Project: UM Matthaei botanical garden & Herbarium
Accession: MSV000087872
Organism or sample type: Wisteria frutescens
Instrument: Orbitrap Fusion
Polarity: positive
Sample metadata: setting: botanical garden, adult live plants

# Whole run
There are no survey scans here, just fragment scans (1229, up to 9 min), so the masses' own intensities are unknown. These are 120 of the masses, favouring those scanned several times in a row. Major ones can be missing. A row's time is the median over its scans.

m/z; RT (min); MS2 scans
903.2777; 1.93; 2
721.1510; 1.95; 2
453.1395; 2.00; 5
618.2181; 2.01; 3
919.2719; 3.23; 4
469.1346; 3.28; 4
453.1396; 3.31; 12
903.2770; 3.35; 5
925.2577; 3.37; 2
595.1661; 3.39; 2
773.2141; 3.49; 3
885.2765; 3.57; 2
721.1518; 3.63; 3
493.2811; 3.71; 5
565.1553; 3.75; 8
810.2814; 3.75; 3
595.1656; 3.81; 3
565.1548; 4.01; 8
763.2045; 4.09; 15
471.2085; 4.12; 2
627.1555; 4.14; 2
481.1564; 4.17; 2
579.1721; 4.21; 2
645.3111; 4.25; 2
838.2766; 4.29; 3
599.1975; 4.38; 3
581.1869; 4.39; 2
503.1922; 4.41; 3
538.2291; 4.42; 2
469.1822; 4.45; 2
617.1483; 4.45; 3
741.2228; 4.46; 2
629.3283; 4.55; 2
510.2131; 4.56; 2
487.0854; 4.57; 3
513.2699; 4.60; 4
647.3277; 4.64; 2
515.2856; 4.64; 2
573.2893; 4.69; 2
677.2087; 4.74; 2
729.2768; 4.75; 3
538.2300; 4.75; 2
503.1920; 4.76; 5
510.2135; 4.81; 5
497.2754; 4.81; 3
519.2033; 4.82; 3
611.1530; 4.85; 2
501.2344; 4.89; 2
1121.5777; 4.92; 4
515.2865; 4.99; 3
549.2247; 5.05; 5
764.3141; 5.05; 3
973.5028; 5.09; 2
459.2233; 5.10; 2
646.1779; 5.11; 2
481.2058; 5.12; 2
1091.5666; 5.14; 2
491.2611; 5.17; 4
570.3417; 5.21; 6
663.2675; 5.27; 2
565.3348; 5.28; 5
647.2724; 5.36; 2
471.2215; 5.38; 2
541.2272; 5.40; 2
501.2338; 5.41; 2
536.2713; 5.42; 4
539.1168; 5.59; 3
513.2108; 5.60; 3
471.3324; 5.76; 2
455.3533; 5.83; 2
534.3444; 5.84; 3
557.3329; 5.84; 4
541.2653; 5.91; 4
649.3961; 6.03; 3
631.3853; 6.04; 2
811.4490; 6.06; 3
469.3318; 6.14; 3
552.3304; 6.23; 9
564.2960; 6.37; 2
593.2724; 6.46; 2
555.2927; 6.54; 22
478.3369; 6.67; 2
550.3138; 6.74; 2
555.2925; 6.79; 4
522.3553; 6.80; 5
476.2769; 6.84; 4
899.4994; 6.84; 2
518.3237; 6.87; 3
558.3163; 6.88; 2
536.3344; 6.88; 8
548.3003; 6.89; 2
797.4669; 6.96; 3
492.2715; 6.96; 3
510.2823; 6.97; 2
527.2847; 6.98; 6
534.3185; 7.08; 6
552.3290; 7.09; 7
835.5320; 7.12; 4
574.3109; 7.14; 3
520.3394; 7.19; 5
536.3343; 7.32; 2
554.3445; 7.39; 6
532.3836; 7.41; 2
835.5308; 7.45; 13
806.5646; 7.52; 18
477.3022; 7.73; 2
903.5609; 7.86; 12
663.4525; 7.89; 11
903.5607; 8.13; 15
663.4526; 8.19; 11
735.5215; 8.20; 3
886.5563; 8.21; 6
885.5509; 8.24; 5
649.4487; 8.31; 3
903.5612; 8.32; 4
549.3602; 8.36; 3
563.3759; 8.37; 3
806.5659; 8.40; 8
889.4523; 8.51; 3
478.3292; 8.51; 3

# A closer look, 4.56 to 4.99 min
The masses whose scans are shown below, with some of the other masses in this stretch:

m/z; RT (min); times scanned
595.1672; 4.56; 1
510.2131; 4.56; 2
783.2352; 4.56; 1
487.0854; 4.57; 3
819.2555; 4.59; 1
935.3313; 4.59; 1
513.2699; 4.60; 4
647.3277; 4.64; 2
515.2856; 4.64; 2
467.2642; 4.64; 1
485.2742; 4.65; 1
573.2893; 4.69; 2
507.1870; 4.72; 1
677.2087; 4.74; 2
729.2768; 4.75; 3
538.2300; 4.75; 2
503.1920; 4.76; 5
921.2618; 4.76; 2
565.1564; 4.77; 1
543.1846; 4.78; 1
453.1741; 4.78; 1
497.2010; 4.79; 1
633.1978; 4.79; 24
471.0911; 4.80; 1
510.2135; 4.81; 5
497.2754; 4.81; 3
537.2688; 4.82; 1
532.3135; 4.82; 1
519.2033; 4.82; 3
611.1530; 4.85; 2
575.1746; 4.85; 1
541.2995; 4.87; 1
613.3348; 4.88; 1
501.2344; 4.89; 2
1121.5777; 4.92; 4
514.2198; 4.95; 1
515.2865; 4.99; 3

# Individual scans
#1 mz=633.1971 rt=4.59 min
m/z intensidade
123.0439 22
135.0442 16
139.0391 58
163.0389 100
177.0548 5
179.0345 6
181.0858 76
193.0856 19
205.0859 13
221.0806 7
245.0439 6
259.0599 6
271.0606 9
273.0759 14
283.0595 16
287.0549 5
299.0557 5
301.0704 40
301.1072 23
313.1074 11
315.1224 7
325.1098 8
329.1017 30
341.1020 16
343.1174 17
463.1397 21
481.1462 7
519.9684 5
Fragment formulas: 181.0858 C10H13O3+, 163.0389 C9H7O3+. C34H33O12+; most likely C34H32O12 as [M+H]+. No structure assigned. Estimated probability 0.97.

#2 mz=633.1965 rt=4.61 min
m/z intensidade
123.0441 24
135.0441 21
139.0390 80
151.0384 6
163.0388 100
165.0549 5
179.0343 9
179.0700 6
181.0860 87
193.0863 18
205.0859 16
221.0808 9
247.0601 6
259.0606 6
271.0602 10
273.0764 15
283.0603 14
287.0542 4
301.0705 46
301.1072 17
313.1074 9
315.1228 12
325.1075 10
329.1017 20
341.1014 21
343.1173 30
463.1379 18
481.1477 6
Assigned ions: 181.0860 C10H13O3+, 163.0388 C9H7O3+. C34H33O12+; most likely C34H32O12 as [M+H]+. No structure assigned. Estimated probability 0.97.

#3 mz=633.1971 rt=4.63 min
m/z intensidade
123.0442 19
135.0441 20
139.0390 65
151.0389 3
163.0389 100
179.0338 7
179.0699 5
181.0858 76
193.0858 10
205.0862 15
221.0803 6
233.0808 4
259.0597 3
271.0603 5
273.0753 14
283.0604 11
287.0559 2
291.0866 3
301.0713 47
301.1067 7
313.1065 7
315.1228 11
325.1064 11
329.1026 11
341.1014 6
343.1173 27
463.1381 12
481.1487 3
C34H33O12+; most likely C34H32O12 as [M+H]+. No structure assigned. Estimated probability 0.97.

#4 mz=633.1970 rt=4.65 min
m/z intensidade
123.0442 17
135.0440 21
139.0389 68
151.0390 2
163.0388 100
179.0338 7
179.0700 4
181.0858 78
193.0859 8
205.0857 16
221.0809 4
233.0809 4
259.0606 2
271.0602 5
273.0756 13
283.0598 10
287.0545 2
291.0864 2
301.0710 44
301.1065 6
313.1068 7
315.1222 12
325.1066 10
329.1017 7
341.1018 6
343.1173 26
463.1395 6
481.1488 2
C34H33O12+; most likely C34H32O12 as [M+H]+. No structure assigned. Estimated probability 0.97.

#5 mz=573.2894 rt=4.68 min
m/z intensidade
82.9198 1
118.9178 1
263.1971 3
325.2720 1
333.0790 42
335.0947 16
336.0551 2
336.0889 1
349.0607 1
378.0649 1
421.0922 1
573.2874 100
Assigned product ions: 335.0947 C11H20NaO10+, 333.0790 C11H18NaO10+, 263.1971 C15H28NaO2+. C26H46NaO12+; most likely C26H46O12 as [M+Na]+. No structure assigned. Estimated probability 0.95.

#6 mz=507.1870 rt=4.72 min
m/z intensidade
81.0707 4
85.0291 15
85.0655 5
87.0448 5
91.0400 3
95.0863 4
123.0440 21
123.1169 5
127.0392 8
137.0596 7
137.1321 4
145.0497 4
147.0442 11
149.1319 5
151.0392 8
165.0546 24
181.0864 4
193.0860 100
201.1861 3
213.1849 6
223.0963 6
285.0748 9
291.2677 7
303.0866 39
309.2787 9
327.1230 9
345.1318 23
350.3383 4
Assigned ions: 303.0866 C16H15O6+, 193.0860 C11H13O3+, 165.0546 C9H9O3+. The ion is C25H31O11+. Estimated probability 0.99. Likely class: Flavonoids.

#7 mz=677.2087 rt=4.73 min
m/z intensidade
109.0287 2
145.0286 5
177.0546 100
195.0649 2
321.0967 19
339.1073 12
Assigned product ions: 339.1073 C16H19O8+, 321.0967 C16H17O7+, 177.0546 C10H9O3+, 145.0286 C9H5O2+. helonioside A, COc1cc(C=CC(=O)OCC2OC(CO)(OC3OC(CO)C(O)C(O)C3O)C(OC(=O)C=Cc3ccc(O)c(OC)c3)C2O)ccc1O or a close isomer (C32H38O17, [M+H-H2O]+). Estimated probability 0.95. Likely class: Cinnamic acids and derivatives.

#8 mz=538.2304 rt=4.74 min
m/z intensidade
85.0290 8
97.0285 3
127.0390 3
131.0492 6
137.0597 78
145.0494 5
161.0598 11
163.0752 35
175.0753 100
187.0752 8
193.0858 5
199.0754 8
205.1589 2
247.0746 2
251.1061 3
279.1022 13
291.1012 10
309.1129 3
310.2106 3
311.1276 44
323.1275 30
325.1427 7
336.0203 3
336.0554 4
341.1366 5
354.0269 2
Assigned product ions: 311.1276 C19H19O4+, 175.0753 C11H11O2+, 163.0752 C10H11O2+, 137.0597 C8H9O2+. Tentatively COc1cc(C2Oc3c(OC)cc(C=CCO)cc3C2COC2OC(CO)C(O)C(O)C2O)ccc1O or a related isomer (C26H32O11, [M+NH4]+). Estimated probability 0.52. Likely class: 2-arylbenzofuran flavonoids.

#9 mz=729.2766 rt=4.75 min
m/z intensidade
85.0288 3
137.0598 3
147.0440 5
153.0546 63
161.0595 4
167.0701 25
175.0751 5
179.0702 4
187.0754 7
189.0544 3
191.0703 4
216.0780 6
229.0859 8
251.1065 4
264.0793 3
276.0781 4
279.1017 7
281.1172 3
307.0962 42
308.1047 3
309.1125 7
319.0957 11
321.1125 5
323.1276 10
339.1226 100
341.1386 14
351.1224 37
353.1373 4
Assigned ions: 351.1224 C21H19O5+, 339.1226 C20H19O5+, 307.0962 C19H15O4+, 153.0546 C8H9O3+. The ion is C37H45O15+. Estimated probability 0.92.

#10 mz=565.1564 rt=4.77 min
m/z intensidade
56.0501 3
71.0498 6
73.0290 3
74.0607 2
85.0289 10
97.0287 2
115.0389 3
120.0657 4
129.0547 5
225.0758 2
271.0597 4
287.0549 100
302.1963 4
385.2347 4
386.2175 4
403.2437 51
Fragment formulas: 287.0549 C15H11O6+, 85.0289 C4H5O2+. C26H29O14+; most likely C26H28O14 as [M+H]+. No structure assigned. Estimated probability 0.78. Likely class: Flavonoids.
Possible structures for C26H28O14 [M+H]+ (probability):
  CC1OC(Oc2c(-c3ccc(O)cc3)oc3cc(OC4OC(CO)C(O)C4O)cc(O)c3c2=O)C(O)C(O)C1O (5%)
  Kaenpferol 3-xyloside 7-rhamnoside, CC1OC(Oc2cc(O)c3c(=O)c(OC4OCC(O)C(O)C4O)c(-c4ccc(O)cc4)oc3c2)C(O)C(O)C1O (5%)
  not listed (90%)

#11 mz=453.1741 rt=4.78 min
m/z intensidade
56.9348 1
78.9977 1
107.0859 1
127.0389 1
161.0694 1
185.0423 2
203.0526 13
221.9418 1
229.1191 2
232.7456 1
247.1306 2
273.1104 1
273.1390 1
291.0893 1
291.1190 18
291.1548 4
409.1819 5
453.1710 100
Fragments: 409.1819 C19H30NaO8+, 291.1548 C15H24NaO4+, 291.1190 C14H20NaO5+, 247.1306 C13H20NaO3+, 203.0526 C6H12NaO6+, 185.0423 C6H10NaO5+. C20H30NaO10+; most likely C20H30O10 as [M+Na]+. No structure assigned. Estimated probability 0.97.

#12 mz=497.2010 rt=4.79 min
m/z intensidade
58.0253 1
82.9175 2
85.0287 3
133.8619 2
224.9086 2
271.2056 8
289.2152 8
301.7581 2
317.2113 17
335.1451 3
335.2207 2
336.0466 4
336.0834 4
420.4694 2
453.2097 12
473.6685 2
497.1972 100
C22H34NaO11+; most likely C22H34O11 as [M+Na]+. No structure assigned. A better scan would help confirm this. Estimated probability 0.80.

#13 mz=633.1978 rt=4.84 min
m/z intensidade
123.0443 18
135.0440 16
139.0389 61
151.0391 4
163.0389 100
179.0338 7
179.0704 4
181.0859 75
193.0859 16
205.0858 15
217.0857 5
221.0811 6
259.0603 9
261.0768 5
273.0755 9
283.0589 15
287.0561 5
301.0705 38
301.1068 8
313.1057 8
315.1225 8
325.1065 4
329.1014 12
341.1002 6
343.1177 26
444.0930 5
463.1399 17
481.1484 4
Fragments: 343.1177 C19H19O6+, 301.0705 C16H13O6+, 181.0859 C10H13O3+, 163.0389 C9H7O3+, 139.0389 C7H7O3+, 123.0443 C7H7O2+. C34H33O12+; most likely C34H32O12 as [M+H]+. No structure assigned. Estimated probability 0.97.

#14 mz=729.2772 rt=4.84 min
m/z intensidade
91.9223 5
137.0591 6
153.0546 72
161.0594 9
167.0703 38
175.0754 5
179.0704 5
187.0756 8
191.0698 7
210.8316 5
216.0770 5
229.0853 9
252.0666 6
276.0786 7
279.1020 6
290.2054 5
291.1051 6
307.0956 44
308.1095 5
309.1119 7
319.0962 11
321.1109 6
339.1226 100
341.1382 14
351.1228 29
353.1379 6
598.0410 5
Assigned ions: 339.1226 C20H19O5+, 307.0956 C19H15O4+, 153.0546 C8H9O3+. The ion is C37H45O15+. Estimated probability 0.92.

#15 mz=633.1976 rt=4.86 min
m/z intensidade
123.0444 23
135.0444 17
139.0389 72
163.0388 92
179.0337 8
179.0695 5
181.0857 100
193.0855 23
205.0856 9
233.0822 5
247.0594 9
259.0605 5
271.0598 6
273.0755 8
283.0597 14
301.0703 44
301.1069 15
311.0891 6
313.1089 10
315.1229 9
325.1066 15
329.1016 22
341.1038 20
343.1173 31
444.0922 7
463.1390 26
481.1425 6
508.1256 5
Fragment formulas: 181.0857 C10H13O3+, 163.0388 C9H7O3+, 139.0389 C7H7O3+. C34H33O12+; most likely C34H32O12 as [M+H]+. No structure assigned. Estimated probability 0.97.

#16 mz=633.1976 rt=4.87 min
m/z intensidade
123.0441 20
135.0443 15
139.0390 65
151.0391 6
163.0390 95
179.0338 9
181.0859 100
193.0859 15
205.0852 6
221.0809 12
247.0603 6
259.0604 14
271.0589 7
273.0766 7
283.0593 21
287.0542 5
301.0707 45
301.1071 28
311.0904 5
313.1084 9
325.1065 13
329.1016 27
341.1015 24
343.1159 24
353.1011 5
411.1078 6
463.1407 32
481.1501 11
Assigned product ions: 463.1407 C26H23O8+, 301.1071 C17H17O5+, 301.0707 C16H13O6+, 181.0859 C10H13O3+, 163.0390 C9H7O3+, 139.0390 C7H7O3+. C34H33O12+; most likely C34H32O12 as [M+H]+. No structure assigned. Estimated probability 0.97.

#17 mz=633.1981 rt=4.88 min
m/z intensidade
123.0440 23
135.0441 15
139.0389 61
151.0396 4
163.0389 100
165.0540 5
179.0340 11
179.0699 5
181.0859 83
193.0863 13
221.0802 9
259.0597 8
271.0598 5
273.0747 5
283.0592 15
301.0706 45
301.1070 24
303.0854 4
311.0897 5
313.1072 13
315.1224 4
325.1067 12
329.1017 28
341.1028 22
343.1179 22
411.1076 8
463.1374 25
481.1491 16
C34H33O12+; most likely C34H32O12 as [M+H]+. No structure assigned. Estimated probability 0.97.

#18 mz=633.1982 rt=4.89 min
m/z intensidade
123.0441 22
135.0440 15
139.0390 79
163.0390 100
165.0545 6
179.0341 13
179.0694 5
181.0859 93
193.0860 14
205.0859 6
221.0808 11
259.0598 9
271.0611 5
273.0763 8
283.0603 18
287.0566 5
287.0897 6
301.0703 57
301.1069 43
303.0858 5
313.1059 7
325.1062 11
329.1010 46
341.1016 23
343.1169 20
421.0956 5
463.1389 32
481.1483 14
C34H33O12+; most likely C34H32O12 as [M+H]+. No structure assigned. Estimated probability 0.97.

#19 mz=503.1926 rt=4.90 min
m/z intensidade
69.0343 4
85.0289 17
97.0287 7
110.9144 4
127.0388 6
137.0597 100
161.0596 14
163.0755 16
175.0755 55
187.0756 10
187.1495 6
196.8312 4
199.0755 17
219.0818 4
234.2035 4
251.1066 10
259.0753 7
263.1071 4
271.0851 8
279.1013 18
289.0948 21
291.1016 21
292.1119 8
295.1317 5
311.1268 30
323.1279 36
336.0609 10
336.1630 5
Elutes with scan 8, and together they fit one molecule, C26H32O11, as [M+NH4]+ there and [M+H-H2O]+ here. That would make the ion C26H31O10+.

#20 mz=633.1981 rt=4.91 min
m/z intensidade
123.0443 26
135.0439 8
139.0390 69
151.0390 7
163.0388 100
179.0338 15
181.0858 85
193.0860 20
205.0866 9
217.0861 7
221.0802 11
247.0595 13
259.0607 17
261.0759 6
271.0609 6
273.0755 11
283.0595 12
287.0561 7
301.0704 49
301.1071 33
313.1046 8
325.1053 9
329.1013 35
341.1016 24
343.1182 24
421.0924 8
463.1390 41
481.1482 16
Assigned product ions: 301.0704 C16H13O6+, 181.0858 C10H13O3+, 163.0388 C9H7O3+, 139.0390 C7H7O3+. C34H33O12+; most likely C34H32O12 as [M+H]+. No structure assigned. Estimated probability 0.96.

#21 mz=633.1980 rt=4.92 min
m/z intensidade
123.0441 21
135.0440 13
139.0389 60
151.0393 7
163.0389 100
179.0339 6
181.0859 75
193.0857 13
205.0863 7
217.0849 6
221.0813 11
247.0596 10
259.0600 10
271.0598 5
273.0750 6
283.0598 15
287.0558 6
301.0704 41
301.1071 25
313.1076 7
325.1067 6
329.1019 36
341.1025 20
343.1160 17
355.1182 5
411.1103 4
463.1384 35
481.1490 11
Peaks explained: 301.0704 C16H13O6+, 181.0859 C10H13O3+, 163.0389 C9H7O3+, 139.0389 C7H7O3+. C34H33O12+; most likely C34H32O12 as [M+H]+. No structure assigned. Estimated probability 0.97.

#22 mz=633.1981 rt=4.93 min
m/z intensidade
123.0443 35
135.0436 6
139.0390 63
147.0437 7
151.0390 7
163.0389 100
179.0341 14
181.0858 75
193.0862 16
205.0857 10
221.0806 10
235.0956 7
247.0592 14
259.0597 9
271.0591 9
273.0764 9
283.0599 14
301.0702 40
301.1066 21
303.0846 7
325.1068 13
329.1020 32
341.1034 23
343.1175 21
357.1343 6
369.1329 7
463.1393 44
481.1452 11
Assigned ions: 181.0858 C10H13O3+, 163.0389 C9H7O3+. C34H33O12+; most likely C34H32O12 as [M+H]+. No structure assigned. Estimated probability 0.96.

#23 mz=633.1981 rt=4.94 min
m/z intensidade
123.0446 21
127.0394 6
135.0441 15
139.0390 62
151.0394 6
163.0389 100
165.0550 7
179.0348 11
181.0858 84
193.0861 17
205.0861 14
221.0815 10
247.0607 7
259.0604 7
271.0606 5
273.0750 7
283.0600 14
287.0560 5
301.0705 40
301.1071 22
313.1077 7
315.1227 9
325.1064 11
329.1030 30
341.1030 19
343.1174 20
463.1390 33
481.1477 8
Assigned product ions: 301.0705 C16H13O6+, 181.0858 C10H13O3+, 163.0389 C9H7O3+, 139.0390 C7H7O3+. C34H33O12+; most likely C34H32O12 as [M+H]+. No structure assigned. Estimated probability 0.97.

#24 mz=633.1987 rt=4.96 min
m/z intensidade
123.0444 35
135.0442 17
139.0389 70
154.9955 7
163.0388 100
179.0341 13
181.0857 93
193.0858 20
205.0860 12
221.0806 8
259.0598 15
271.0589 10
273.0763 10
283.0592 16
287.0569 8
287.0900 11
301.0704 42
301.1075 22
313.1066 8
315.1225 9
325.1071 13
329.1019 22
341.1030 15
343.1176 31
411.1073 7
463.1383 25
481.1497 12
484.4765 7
Fragment formulas: 181.0857 C10H13O3+, 163.0388 C9H7O3+. C34H33O12+; most likely C34H32O12 as [M+H]+. No structure assigned. Estimated probability 0.97.

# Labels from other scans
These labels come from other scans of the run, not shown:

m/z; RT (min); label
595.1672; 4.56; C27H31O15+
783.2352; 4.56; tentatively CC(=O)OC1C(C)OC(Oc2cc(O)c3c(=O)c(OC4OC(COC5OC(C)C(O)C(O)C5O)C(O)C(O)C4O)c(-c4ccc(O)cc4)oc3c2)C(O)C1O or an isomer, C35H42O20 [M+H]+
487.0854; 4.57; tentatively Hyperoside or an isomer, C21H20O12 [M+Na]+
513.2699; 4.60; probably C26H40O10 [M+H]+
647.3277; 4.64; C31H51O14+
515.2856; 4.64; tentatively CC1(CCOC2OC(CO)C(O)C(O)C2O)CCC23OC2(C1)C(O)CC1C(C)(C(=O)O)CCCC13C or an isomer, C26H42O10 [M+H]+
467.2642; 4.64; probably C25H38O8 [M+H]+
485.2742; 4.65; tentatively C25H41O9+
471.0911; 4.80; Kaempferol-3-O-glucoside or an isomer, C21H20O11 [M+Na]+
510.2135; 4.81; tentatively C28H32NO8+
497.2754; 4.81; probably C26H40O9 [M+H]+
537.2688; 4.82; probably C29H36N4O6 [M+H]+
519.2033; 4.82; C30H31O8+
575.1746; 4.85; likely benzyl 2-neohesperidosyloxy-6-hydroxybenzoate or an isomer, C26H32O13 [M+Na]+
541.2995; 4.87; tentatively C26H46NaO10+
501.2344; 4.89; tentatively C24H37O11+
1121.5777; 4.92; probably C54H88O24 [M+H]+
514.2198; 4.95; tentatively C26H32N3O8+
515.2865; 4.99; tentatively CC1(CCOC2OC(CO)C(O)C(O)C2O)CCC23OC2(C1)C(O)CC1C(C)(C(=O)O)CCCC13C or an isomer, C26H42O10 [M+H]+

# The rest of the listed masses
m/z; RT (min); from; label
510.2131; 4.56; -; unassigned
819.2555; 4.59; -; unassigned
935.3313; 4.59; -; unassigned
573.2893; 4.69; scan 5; probably C26H46O12 [M+Na]+
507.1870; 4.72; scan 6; C25H31O11+
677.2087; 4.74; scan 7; helonioside A or an isomer, C32H38O17 [M+H-H2O]+
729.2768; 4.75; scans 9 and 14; C37H45O15+
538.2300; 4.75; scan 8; tentatively COc1cc(C2Oc3c(OC)cc(C=CCO)cc3C2COC2OC(CO)C(O)C(O)C2O)ccc1O or an isomer, C26H32O11 [M+NH4]+
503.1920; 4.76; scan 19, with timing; probably [M+H-H2O]+ of the molecule that gives 538.2300 (C26H32O11)
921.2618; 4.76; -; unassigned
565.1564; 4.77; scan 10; probably C26H28O14 [M+H]+
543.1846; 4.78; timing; probably [M+Na]+ of the molecule that gives 538.2300 (C26H32O11)
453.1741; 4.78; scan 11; probably C20H30O10 [M+Na]+
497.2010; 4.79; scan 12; probably C22H34O11 [M+Na]+
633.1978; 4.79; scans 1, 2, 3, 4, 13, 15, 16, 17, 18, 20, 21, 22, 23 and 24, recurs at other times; probably C34H32O12 [M+H]+ (perhaps background, or a peak's tail)
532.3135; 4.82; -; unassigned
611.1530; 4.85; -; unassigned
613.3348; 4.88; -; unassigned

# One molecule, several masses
- At 4.75 min, 3 masses probably come from one molecule, tentatively COc1cc(C2Oc3c(OC)cc(C=CCO)cc3C2COC2OC(CO)C(O)C(O)C2O)ccc1O or an isomer (C26H32O11): 538.2300 [M+NH4]+, 543.1846 [M+Na]+ and 503.1920 [M+H-H2O]+.